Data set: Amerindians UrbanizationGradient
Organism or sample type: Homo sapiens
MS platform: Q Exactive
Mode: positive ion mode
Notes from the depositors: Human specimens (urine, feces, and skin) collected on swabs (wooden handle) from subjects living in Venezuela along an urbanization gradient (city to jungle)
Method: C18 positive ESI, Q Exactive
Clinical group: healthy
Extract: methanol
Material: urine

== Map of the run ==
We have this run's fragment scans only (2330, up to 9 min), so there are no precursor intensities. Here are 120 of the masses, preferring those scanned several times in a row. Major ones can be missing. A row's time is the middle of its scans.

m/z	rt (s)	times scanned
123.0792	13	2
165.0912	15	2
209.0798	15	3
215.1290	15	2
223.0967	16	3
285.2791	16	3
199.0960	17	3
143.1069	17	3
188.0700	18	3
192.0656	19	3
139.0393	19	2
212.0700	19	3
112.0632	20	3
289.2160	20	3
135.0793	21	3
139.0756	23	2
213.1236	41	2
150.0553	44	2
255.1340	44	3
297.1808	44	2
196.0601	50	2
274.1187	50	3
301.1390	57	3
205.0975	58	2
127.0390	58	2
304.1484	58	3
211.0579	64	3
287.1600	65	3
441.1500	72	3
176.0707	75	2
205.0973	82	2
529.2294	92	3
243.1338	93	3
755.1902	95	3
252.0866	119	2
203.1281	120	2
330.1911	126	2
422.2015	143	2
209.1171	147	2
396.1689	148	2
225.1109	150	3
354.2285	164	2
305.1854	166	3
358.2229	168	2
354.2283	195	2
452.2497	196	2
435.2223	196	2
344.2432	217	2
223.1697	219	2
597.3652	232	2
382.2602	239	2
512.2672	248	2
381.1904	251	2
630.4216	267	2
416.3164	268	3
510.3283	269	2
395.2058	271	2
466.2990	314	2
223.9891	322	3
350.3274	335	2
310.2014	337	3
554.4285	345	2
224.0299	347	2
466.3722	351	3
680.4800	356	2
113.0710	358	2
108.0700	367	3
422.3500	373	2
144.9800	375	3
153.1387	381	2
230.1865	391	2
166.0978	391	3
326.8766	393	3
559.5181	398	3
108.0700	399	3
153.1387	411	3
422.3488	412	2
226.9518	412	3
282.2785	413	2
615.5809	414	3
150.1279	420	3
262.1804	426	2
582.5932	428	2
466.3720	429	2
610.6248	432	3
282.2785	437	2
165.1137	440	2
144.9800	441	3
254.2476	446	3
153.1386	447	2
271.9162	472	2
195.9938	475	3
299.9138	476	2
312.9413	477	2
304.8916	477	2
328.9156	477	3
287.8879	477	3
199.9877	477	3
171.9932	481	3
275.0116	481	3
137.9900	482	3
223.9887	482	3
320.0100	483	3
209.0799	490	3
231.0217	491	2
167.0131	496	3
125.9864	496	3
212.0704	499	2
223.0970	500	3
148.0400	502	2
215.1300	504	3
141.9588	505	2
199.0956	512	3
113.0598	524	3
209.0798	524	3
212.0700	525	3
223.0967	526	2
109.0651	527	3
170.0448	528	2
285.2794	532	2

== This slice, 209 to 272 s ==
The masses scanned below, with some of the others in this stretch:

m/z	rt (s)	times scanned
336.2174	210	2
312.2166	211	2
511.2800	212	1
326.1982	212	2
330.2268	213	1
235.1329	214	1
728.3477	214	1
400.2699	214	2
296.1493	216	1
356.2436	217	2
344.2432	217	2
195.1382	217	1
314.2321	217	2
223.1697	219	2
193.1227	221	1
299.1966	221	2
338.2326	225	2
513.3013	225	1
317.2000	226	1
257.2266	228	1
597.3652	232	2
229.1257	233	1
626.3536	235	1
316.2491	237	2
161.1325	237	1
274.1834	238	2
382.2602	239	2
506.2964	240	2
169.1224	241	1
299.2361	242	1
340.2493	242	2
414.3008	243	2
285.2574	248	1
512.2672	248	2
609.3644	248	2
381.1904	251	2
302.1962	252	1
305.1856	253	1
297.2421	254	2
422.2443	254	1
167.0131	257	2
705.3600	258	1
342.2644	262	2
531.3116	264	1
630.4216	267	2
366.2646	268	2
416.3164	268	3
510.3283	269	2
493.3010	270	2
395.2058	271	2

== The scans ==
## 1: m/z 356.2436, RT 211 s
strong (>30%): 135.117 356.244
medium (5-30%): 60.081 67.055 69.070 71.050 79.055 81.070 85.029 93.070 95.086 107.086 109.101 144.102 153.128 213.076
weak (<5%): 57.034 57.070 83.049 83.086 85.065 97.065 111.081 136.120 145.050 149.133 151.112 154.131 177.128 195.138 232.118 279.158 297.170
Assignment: [M+H]+ of CAR 12:2;O, C19H33NO5 (rule-based lipid annotation).
Peak assignments: 57.034 C3H5O+ | 60.081 C3H10N+ | 67.055 C5H7+ | 69.070 C5H9+ | 71.050 C4H7O+ | 79.055 C6H7+ | 81.070 C6H9+ | 85.029 C4H5O2+ | 93.070 C7H9+ | 95.086 C7H11+ | 97.065 C6H9O+ | 107.086 C8H11+ | 109.101 C8H13+ | 135.117 C10H15+ | 144.102 C7H14NO2+ | 145.050 C6H9O4+ | 151.112 C10H15O+ | 153.128 C10H17O+ | 195.138 C12H19O2+ | 213.076 C10H13O5+ | 297.170 C16H25O5+ loss of C3H9N | 356.244 C19H34NO5+ precursor

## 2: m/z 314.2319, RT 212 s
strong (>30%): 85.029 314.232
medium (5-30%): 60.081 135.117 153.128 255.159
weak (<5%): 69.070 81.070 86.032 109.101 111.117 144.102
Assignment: CAR 10:1, C17H31NO4, [M+H]+; acylcarnitine by its class-specific fragments. The chain is known only by its carbons and double bonds.
Peak assignments: 60.081 C3H10N+ | 69.070 C5H9+ | 81.070 C6H9+ | 85.029 C4H5O2+ | 135.117 C10H15+ | 153.128 C10H17O+ | 255.159 C14H23O4+ loss of C3H9N | 314.232 C17H32NO4+ precursor

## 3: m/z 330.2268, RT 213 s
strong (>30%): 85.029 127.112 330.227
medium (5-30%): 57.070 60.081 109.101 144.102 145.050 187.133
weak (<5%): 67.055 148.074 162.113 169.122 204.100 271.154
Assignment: acylcarnitine; CAR 10:1;O; C17H31NO5; [M+H]+. Only the carbons, unsaturation and extra oxygens of the chain are known.
Peak assignments: 57.070 C4H9+ | 60.081 C3H10N+ | 85.029 C4H5O2+ | 109.101 C8H13+ | 127.112 C8H15O+ | 144.102 C7H14NO2+ | 145.050 C6H9O4+ | 162.113 C7H16NO3+ | 169.122 C10H17O2+ | 187.133 C10H19O3+ | 271.154 C14H23O5+ loss of C3H9N | 330.227 C17H32NO5+ precursor

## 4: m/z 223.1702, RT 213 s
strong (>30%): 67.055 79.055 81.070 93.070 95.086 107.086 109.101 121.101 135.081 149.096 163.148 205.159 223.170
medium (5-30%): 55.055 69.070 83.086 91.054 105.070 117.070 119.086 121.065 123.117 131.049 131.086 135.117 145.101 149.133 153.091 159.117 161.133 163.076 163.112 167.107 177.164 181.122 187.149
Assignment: Ion formula C14H23O2+; adduct and structure open. Confidence 1.00.
Peak assignments: 55.055 C4H7+ | 67.055 C5H7+ | 69.070 C5H9+ | 79.055 C6H7+ | 81.070 C6H9+ | 83.086 C6H11+ | 91.054 C7H7+ | 93.070 C7H9+ | 95.086 C7H11+ | 105.070 C8H9+ | 107.086 C8H11+ | 109.101 C8H13+ | 117.070 C9H9+ | 119.086 C9H11+ | 121.065 C8H9O+ | 121.101 C9H13+ | 123.117 C9H15+ | 135.081 C9H11O+ loss of C5H12O | 135.117 C10H15+ loss of C4H8O2 | 145.101 C11H13+ | 149.096 C10H13O+ loss of C4H10O | 149.133 C11H17+ loss of C3H6O2 | 153.091 C9H13O2+ loss of C5H10 | 159.117 C12H15+ | 161.133 C12H17+ loss of C2H6O2 | 163.112 C11H15O+ loss of C3H8O | 163.148 C12H19+ loss of C2H4O2 | 167.107 C10H15O2+ loss of C4H8 | 177.164 C13H21+ loss of CH2O2 | 181.122 C11H17O2+ loss of C3H6 | 187.149 C14H19+ loss of 2 H2O | 205.159 C14H21O+ loss of H2O | 223.170 C14H23O2+ precursor

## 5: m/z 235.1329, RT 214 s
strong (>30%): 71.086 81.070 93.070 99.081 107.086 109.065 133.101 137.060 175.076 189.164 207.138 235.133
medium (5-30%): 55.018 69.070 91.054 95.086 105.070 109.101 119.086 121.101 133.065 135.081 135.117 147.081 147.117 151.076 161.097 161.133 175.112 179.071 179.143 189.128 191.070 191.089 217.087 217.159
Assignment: Ion formula C14H19O3+; adduct and structure open. Confidence 1.00.
Peak assignments: 55.018 C3H3O+ | 69.070 C5H9+ | 71.086 C5H11+ | 81.070 C6H9+ | 91.054 C7H7+ | 93.070 C7H9+ | 95.086 C7H11+ | 99.081 C6H11O+ | 105.070 C8H9+ | 107.086 C8H11+ | 109.065 C7H9O+ | 109.101 C8H13+ | 119.086 C9H11+ | 121.101 C9H13+ | 133.065 C9H9O+ | 133.101 C10H13+ | 135.081 C9H11O+ | 135.117 C10H15+ | 137.060 C8H9O2+ loss of C6H10O | 147.081 C10H11O+ loss of C4H8O2 | 147.117 C11H15+ loss of C3H4O3 | 151.076 C9H11O2+ loss of C5H8O | 161.097 C11H13O+ loss of C3H6O2 | 161.133 C12H17+ loss of C2H2O3 | 175.076 C11H11O2+ loss of C3H8O | 175.112 C12H15O+ loss of C2H4O2 | 179.071 C10H11O3+ loss of C4H8 | 179.143 C12H19O+ loss of C2O2 | 189.128 C13H17O+ loss of CH2O2 | 191.070 C11H11O3+ loss of C3H8 | 207.138 C13H19O2+ loss of CO | 235.133 C14H19O3+ precursor

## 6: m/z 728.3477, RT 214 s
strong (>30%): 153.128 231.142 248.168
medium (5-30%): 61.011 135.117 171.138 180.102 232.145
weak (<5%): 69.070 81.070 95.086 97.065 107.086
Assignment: Low-mass fragments fit 171.138 C10H19O2+, 153.128 C10H17O+, 135.117 C10H15+. Formula: undetermined. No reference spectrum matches.

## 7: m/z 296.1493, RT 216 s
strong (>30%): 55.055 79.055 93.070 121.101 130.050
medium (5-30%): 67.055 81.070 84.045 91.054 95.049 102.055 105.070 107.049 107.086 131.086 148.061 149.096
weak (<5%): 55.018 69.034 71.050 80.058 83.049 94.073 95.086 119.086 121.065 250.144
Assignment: Likely formula C15H21NO5 ([M+H]+, ion C15H22NO5+). Confidence 0.91. Class: Carboxylic acids and derivatives.
Peak assignments: 55.055 C4H7+ | 67.055 C5H7+ | 69.034 C4H5O+ | 71.050 C4H7O+ | 79.055 C6H7+ | 81.070 C6H9+ | 83.049 C5H7O+ | 84.045 C4H6NO+ | 91.054 C7H7+ | 93.070 C7H9+ | 95.049 C6H7O+ | 102.055 C4H8NO2+ | 105.070 C8H9+ | 107.049 C7H7O+ | 107.086 C8H11+ | 121.101 C9H13+ | 130.050 C5H8NO3+ | 131.086 C10H11+ | 148.061 C5H10NO4+ | 149.096 C10H13O+

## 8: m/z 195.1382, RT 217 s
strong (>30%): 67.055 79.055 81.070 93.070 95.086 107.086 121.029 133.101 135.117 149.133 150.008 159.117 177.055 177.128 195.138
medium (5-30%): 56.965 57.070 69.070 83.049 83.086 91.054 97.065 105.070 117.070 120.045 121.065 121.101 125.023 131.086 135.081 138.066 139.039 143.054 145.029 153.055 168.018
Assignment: Ion formula C12H19O2+; adduct and structure open. Confidence 1.00.
Peak assignments: 57.070 C4H9+ | 67.055 C5H7+ | 69.070 C5H9+ | 79.055 C6H7+ | 81.070 C6H9+ | 83.049 C5H7O+ | 83.086 C6H11+ | 91.054 C7H7+ | 93.070 C7H9+ | 95.086 C7H11+ | 97.065 C6H9O+ loss of C6H10O | 105.070 C8H9+ loss of C4H10O2 | 107.086 C8H11+ loss of C4H8O2 | 117.070 C9H9+ | 121.065 C8H9O+ loss of C4H10O | 121.101 C9H13+ loss of C3H6O2 | 131.086 C10H11+ | 133.101 C10H13+ loss of C2H6O2 | 135.081 C9H11O+ loss of C3H8O | 135.117 C10H15+ loss of C2H4O2 | 149.133 C11H17+ loss of CH2O2 | 159.117 C12H15+ loss of 2 H2O | 177.128 C12H17O+ loss of H2O | 195.138 C12H19O2+ precursor

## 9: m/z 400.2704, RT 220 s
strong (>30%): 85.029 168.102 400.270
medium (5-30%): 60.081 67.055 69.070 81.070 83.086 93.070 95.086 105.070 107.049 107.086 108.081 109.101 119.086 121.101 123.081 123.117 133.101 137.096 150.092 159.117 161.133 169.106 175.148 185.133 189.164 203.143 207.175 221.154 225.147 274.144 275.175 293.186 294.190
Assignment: Fragments are those of a acylcarnitine. Mass fits CAR 14:2;O2, C21H37NO6, as [M+H]+.
Peak assignments: 60.081 C3H10N+ | 67.055 C5H7+ | 69.070 C5H9+ | 81.070 C6H9+ | 83.086 C6H11+ | 85.029 C4H5O2+ | 93.070 C7H9+ | 95.086 C7H11+ | 105.070 C8H9+ | 107.049 C7H7O+ | 107.086 C8H11+ | 108.081 C7H10N+ | 109.101 C8H13+ | 119.086 C9H11+ | 121.101 C9H13+ | 123.081 C8H11O+ | 123.117 C9H15+ | 133.101 C10H13+ | 137.096 C9H13O+ | 150.092 C9H12NO+ | 159.117 C12H15+ | 161.133 C12H17+ | 168.102 C9H14NO2+ | 175.148 C13H19+ | 185.133 C14H17+ | 189.164 C14H21+ | 203.143 C14H19O+ | 207.175 C14H23O+ | 221.154 C14H21O2+ | 400.270 C21H38NO6+ precursor

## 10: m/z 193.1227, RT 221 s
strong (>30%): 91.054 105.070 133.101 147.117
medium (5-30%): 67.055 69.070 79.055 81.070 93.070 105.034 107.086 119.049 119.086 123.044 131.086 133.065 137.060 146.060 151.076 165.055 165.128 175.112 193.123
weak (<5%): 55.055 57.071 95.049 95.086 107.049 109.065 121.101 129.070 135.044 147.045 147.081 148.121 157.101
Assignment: Ion formula C12H17O2+; adduct and structure open. Possibly formed in the source. Confidence 1.00.
Peak assignments: 55.055 C4H7+ | 57.071 C4H9+ | 67.055 C5H7+ | 69.070 C5H9+ | 79.055 C6H7+ | 81.070 C6H9+ | 91.054 C7H7+ | 93.070 C7H9+ | 95.086 C7H11+ loss of C5H6O2 | 105.034 C7H5O+ loss of C5H12O | 105.070 C8H9+ loss of C4H8O2 | 107.086 C8H11+ loss of C4H6O2 | 119.049 C8H7O+ loss of C4H10O | 119.086 C9H11+ loss of C3H6O2 | 123.044 C7H7O2+ loss of C5H10 | 131.086 C10H11+ loss of C2H6O2 | 133.065 C9H9O+ loss of C3H8O | 133.101 C10H13+ loss of C2H4O2 | 137.060 C8H9O2+ loss of C4H8 | 147.117 C11H15+ loss of CH2O2 | 151.076 C9H11O2+ loss of C3H6 | 157.101 C12H13+ loss of 2 H2O | 165.128 C11H17O+ loss of CO | 175.112 C12H15O+ loss of H2O | 193.123 C12H17O2+ precursor

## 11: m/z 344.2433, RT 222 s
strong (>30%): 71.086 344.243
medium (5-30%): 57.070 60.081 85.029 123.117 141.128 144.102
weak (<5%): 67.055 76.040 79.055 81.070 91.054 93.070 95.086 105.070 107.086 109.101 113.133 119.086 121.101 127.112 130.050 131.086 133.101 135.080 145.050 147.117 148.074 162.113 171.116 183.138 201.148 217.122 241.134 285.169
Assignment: CAR 11:1;O, C18H33NO5, [M+H]+; acylcarnitine by its class-specific fragments. The places of the oxygens and of any double bond are not determined.
Peak assignments: 57.070 C4H9+ | 60.081 C3H10N+ | 67.055 C5H7+ | 71.086 C5H11+ | 76.040 C2H6NO2+ | 79.055 C6H7+ | 81.070 C6H9+ | 85.029 C4H5O2+ | 93.070 C7H9+ | 95.086 C7H11+ | 107.086 C8H11+ | 109.101 C8H13+ | 113.133 C8H17+ | 121.101 C9H13+ | 123.117 C9H15+ | 127.112 C8H15O+ | 130.050 C5H8NO3+ | 135.080 C9H11O+ | 141.128 C9H17O+ | 144.102 C7H14NO2+ | 145.050 C6H9O4+ | 147.117 C11H15+ | 162.113 C7H16NO3+ | 183.138 C11H19O2+ | 201.148 C11H21O3+ | 285.169 C15H25O5+ loss of C3H9N | 344.243 C18H34NO5+ precursor

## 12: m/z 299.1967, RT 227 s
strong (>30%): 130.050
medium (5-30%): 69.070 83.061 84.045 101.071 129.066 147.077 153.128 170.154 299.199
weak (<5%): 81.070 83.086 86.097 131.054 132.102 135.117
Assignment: Ion formula C15H27N2O4+; adduct and structure open. Confidence 1.00. Class: Carboxylic acids and derivatives.
Peak assignments: 69.070 C5H9+ | 83.061 C4H7N2+ | 83.086 C6H11+ | 84.045 C4H6NO+ | 86.097 C5H12N+ | 101.071 C4H9N2O+ | 129.066 C5H9N2O2+ | 130.050 C5H8NO3+ | 147.077 C5H11N2O3+ | 153.128 C10H17O+ | 170.154 C10H20NO+ | 299.199 C15H27N2O4+ precursor

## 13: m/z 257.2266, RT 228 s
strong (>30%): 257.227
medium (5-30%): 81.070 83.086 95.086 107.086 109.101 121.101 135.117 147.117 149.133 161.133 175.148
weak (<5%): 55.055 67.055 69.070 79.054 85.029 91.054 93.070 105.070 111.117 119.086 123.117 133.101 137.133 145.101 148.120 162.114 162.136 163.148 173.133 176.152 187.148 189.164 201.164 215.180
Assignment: Ion formula C19H29+; adduct and structure open. Confidence 1.00.
Candidates, with the chance of each: Androstane-3,17-diol, CC12CCC3C(CCC4CC(O)CCC43C)C1CCC2O as [M+H-2H2O]+, p=0.10 | CC12CCCC1C1CC=C3CC(O)CCC3(C)C1CC2 as [M+H-H2O]+, p=0.09 | CC12CCCC=C1CCC1C2CCC2(C)C(O)CCC12 as [M+H-H2O]+, p=0.09 | not listed, p=0.72
Peak assignments: 55.055 C4H7+ | 67.055 C5H7+ | 69.070 C5H9+ | 79.054 C6H7+ | 81.070 C6H9+ | 83.086 C6H11+ | 91.054 C7H7+ | 93.070 C7H9+ | 95.086 C7H11+ | 105.070 C8H9+ | 107.086 C8H11+ | 109.101 C8H13+ | 119.086 C9H11+ | 121.101 C9H13+ | 123.117 C9H15+ | 133.101 C10H13+ | 135.117 C10H15+ | 147.117 C11H15+ | 149.133 C11H17+ | 161.133 C12H17+ loss of C7H12 | 163.148 C12H19+ loss of C7H10 | 173.133 C13H17+ loss of C6H12 | 175.148 C13H19+ loss of C6H10 | 187.148 C14H19+ loss of C5H10 | 189.164 C14H21+ loss of C5H8 | 201.164 C15H21+ loss of C4H8 | 257.227 C19H29+ precursor

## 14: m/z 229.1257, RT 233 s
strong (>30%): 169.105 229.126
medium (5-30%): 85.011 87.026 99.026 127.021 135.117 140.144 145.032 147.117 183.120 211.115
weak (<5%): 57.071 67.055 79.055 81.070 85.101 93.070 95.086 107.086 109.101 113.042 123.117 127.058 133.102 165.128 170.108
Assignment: Ion formula probably C12H21O2S+. Confidence 0.78.
Peak assignments: 81.070 C6H9+ | 85.011 C4H5S+ | 87.026 C4H7S+ | 93.070 C7H9+ | 99.026 C5H7S+ | 113.042 C6H9S+ | 127.021 C6H7OS+ | 135.117 C10H15+ loss of C2H6O2S | 145.032 C6H9O2S+ loss of C6H12 | 147.117 C11H15+ | 169.105 C10H17S+ loss of C2H4O2 | 183.120 C11H19S+ loss of CH2O2 | 211.115 C12H19OS+ loss of H2O | 229.126 C12H21O2S+ precursor

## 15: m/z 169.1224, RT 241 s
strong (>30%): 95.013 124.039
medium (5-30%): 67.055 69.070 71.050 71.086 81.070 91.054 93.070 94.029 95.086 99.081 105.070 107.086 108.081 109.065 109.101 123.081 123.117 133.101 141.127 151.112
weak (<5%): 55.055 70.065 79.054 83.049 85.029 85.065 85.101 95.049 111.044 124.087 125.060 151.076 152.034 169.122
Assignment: Likely formula C10H16O2 ([M+H]+, ion C10H17O2+). Confidence 0.78.
Peak assignments: 55.055 C4H7+ | 67.055 C5H7+ | 69.070 C5H9+ | 71.050 C4H7O+ loss of C6H10O | 71.086 C5H11+ loss of C5H6O2 | 79.054 C6H7+ loss of C4H10O2 | 81.070 C6H9+ loss of C4H8O2 | 85.029 C4H5O2+ loss of C6H12 | 91.054 C7H7+ | 93.070 C7H9+ loss of C3H8O2 | 95.086 C7H11+ loss of C3H6O2 | 99.081 C6H11O+ loss of C4H6O | 105.070 C8H9+ | 107.086 C8H11+ loss of C2H6O2 | 109.065 C7H9O+ loss of C3H8O | 109.101 C8H13+ loss of C2H4O2 | 111.044 C6H7O2+ loss of C4H10 | 123.081 C8H11O+ loss of C2H6O | 123.117 C9H15+ loss of CH2O2 | 133.101 C10H13+ loss of 2 H2O | 141.127 C9H17O+ loss of CO | 151.112 C10H15O+ loss of H2O | 169.122 C10H17O2+ precursor

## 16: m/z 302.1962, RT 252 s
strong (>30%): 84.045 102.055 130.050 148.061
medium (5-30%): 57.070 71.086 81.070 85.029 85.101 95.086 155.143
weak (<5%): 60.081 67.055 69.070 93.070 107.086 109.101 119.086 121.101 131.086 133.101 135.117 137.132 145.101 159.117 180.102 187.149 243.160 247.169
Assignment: [M+H]+, C15H27NO5, CCCCCCCCCC(=O)NC(CCC(=O)O)C(=O)O, Glu-C10:0 [level 2].
Peak assignments: 57.070 C4H9+ (piece *CCCC) | 67.055 C5H7+ | 69.070 C5H9+ | 71.086 C5H11+ (piece *CCCCC) | 81.070 C6H9+ | 84.045 C4H6NO+ | 85.101 C6H13+ (piece *CCCCCC) | 95.086 C7H11+ | 102.055 C4H8NO2+ | 130.050 C5H8NO3+ | 137.132 C10H17+ | 148.061 C5H10NO4+ (piece *NC(CCC(=O)O)C(=O)O) | 155.143 C10H19O+ (piece *C(=O)CCCCCCCCC)

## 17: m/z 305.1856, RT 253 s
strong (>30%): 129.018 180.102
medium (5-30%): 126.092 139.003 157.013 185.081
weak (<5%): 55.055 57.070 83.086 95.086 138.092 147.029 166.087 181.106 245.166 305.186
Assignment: Ion formula probably C17H25N2O3+. Some main peaks are unassigned, so the spectrum may be mixed.

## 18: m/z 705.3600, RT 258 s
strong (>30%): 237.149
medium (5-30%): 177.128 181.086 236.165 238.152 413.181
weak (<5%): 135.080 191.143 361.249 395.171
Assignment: Formula candidates: C36H53N2O12+, score 0.22. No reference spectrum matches.

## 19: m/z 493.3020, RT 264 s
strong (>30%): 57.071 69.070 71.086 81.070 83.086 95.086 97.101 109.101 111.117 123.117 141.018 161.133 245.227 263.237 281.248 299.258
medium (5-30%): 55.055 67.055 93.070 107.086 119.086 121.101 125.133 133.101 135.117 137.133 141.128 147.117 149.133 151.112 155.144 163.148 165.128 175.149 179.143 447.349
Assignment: Likely formula C24H44O10 ([M+H]+, ion C24H45O10+). Confidence 0.81.
Peak assignments: 55.055 C4H7+ | 57.071 C4H9+ | 67.055 C5H7+ | 69.070 C5H9+ | 71.086 C5H11+ | 81.070 C6H9+ | 83.086 C6H11+ | 93.070 C7H9+ | 95.086 C7H11+ | 97.101 C7H13+ | 107.086 C8H11+ | 109.101 C8H13+ | 111.117 C8H15+ | 119.086 C9H11+ | 121.101 C9H13+ | 123.117 C9H15+ | 125.133 C9H17+ | 133.101 C10H13+ | 135.117 C10H15+ | 137.133 C10H17+ | 141.018 C6H5O4+ | 141.128 C9H17O+ | 147.117 C11H15+ | 149.133 C11H17+ | 151.112 C10H15O+ | 155.144 C10H19O+ | 161.133 C12H17+ | 163.148 C12H19+ | 165.128 C11H17O+ | 175.149 C13H19+ | 179.143 C12H19O+ | 245.227 C18H29+ | 263.237 C18H31O+ | 281.248 C18H33O2+ | 299.258 C18H35O3+

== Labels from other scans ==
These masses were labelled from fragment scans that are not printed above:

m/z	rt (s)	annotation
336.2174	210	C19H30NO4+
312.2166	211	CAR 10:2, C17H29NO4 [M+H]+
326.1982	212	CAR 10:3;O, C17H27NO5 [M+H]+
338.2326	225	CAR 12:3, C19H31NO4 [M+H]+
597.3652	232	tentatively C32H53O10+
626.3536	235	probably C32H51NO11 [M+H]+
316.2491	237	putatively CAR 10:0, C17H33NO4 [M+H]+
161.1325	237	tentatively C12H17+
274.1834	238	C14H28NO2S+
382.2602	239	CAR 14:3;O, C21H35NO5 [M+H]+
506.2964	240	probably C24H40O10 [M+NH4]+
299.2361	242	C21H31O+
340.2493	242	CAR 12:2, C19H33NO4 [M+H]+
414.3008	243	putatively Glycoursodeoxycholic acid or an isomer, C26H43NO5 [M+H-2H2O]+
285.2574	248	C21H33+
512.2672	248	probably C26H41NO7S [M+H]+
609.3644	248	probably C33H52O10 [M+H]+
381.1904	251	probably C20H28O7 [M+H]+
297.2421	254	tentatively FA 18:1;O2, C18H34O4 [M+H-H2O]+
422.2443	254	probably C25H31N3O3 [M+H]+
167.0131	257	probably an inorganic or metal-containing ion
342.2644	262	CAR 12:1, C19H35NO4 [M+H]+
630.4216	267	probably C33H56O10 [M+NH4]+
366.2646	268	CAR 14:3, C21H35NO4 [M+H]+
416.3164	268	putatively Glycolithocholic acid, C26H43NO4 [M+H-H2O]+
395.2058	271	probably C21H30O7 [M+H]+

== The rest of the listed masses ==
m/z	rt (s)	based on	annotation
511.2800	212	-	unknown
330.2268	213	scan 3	CAR 10:1;O, C17H31NO5 [M+H]+
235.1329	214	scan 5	C14H19O3+
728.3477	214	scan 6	unknown
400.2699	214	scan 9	CAR 14:2;O2, C21H37NO6 [M+H]+
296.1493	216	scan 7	probably C15H21NO5 [M+H]+
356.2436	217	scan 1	CAR 12:2;O, C19H33NO5 [M+H]+
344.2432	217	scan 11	CAR 11:1;O, C18H33NO5 [M+H]+
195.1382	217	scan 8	C12H19O2+
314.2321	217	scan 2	CAR 10:1, C17H31NO4 [M+H]+
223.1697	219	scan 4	C14H23O2+
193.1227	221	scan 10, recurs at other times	C12H17O2+ (perhaps background, or a peak's tail)
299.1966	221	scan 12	C15H27N2O4+
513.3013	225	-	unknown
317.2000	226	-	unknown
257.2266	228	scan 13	C19H29+
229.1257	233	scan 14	tentatively C12H21O2S+
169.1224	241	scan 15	probably C10H16O2 [M+H]+
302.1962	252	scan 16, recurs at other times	putatively Glu-C10:0, C15H27NO5 [M+H]+ (perhaps background, or a peak's tail)
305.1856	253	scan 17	tentatively C17H25N2O3+ (the spectrum may be mixed)
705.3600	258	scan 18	unknown
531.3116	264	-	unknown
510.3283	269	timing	probably [M+NH4]+ of the molecule that gives 493.3010 (C24H44O10)
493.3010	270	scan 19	probably C24H44O10 [M+H]+

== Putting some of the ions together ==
- At 270 s, 2 masses probably come from one molecule, C24H44O10: 493.3010 [M+H]+ and 510.3283 [M+NH4]+.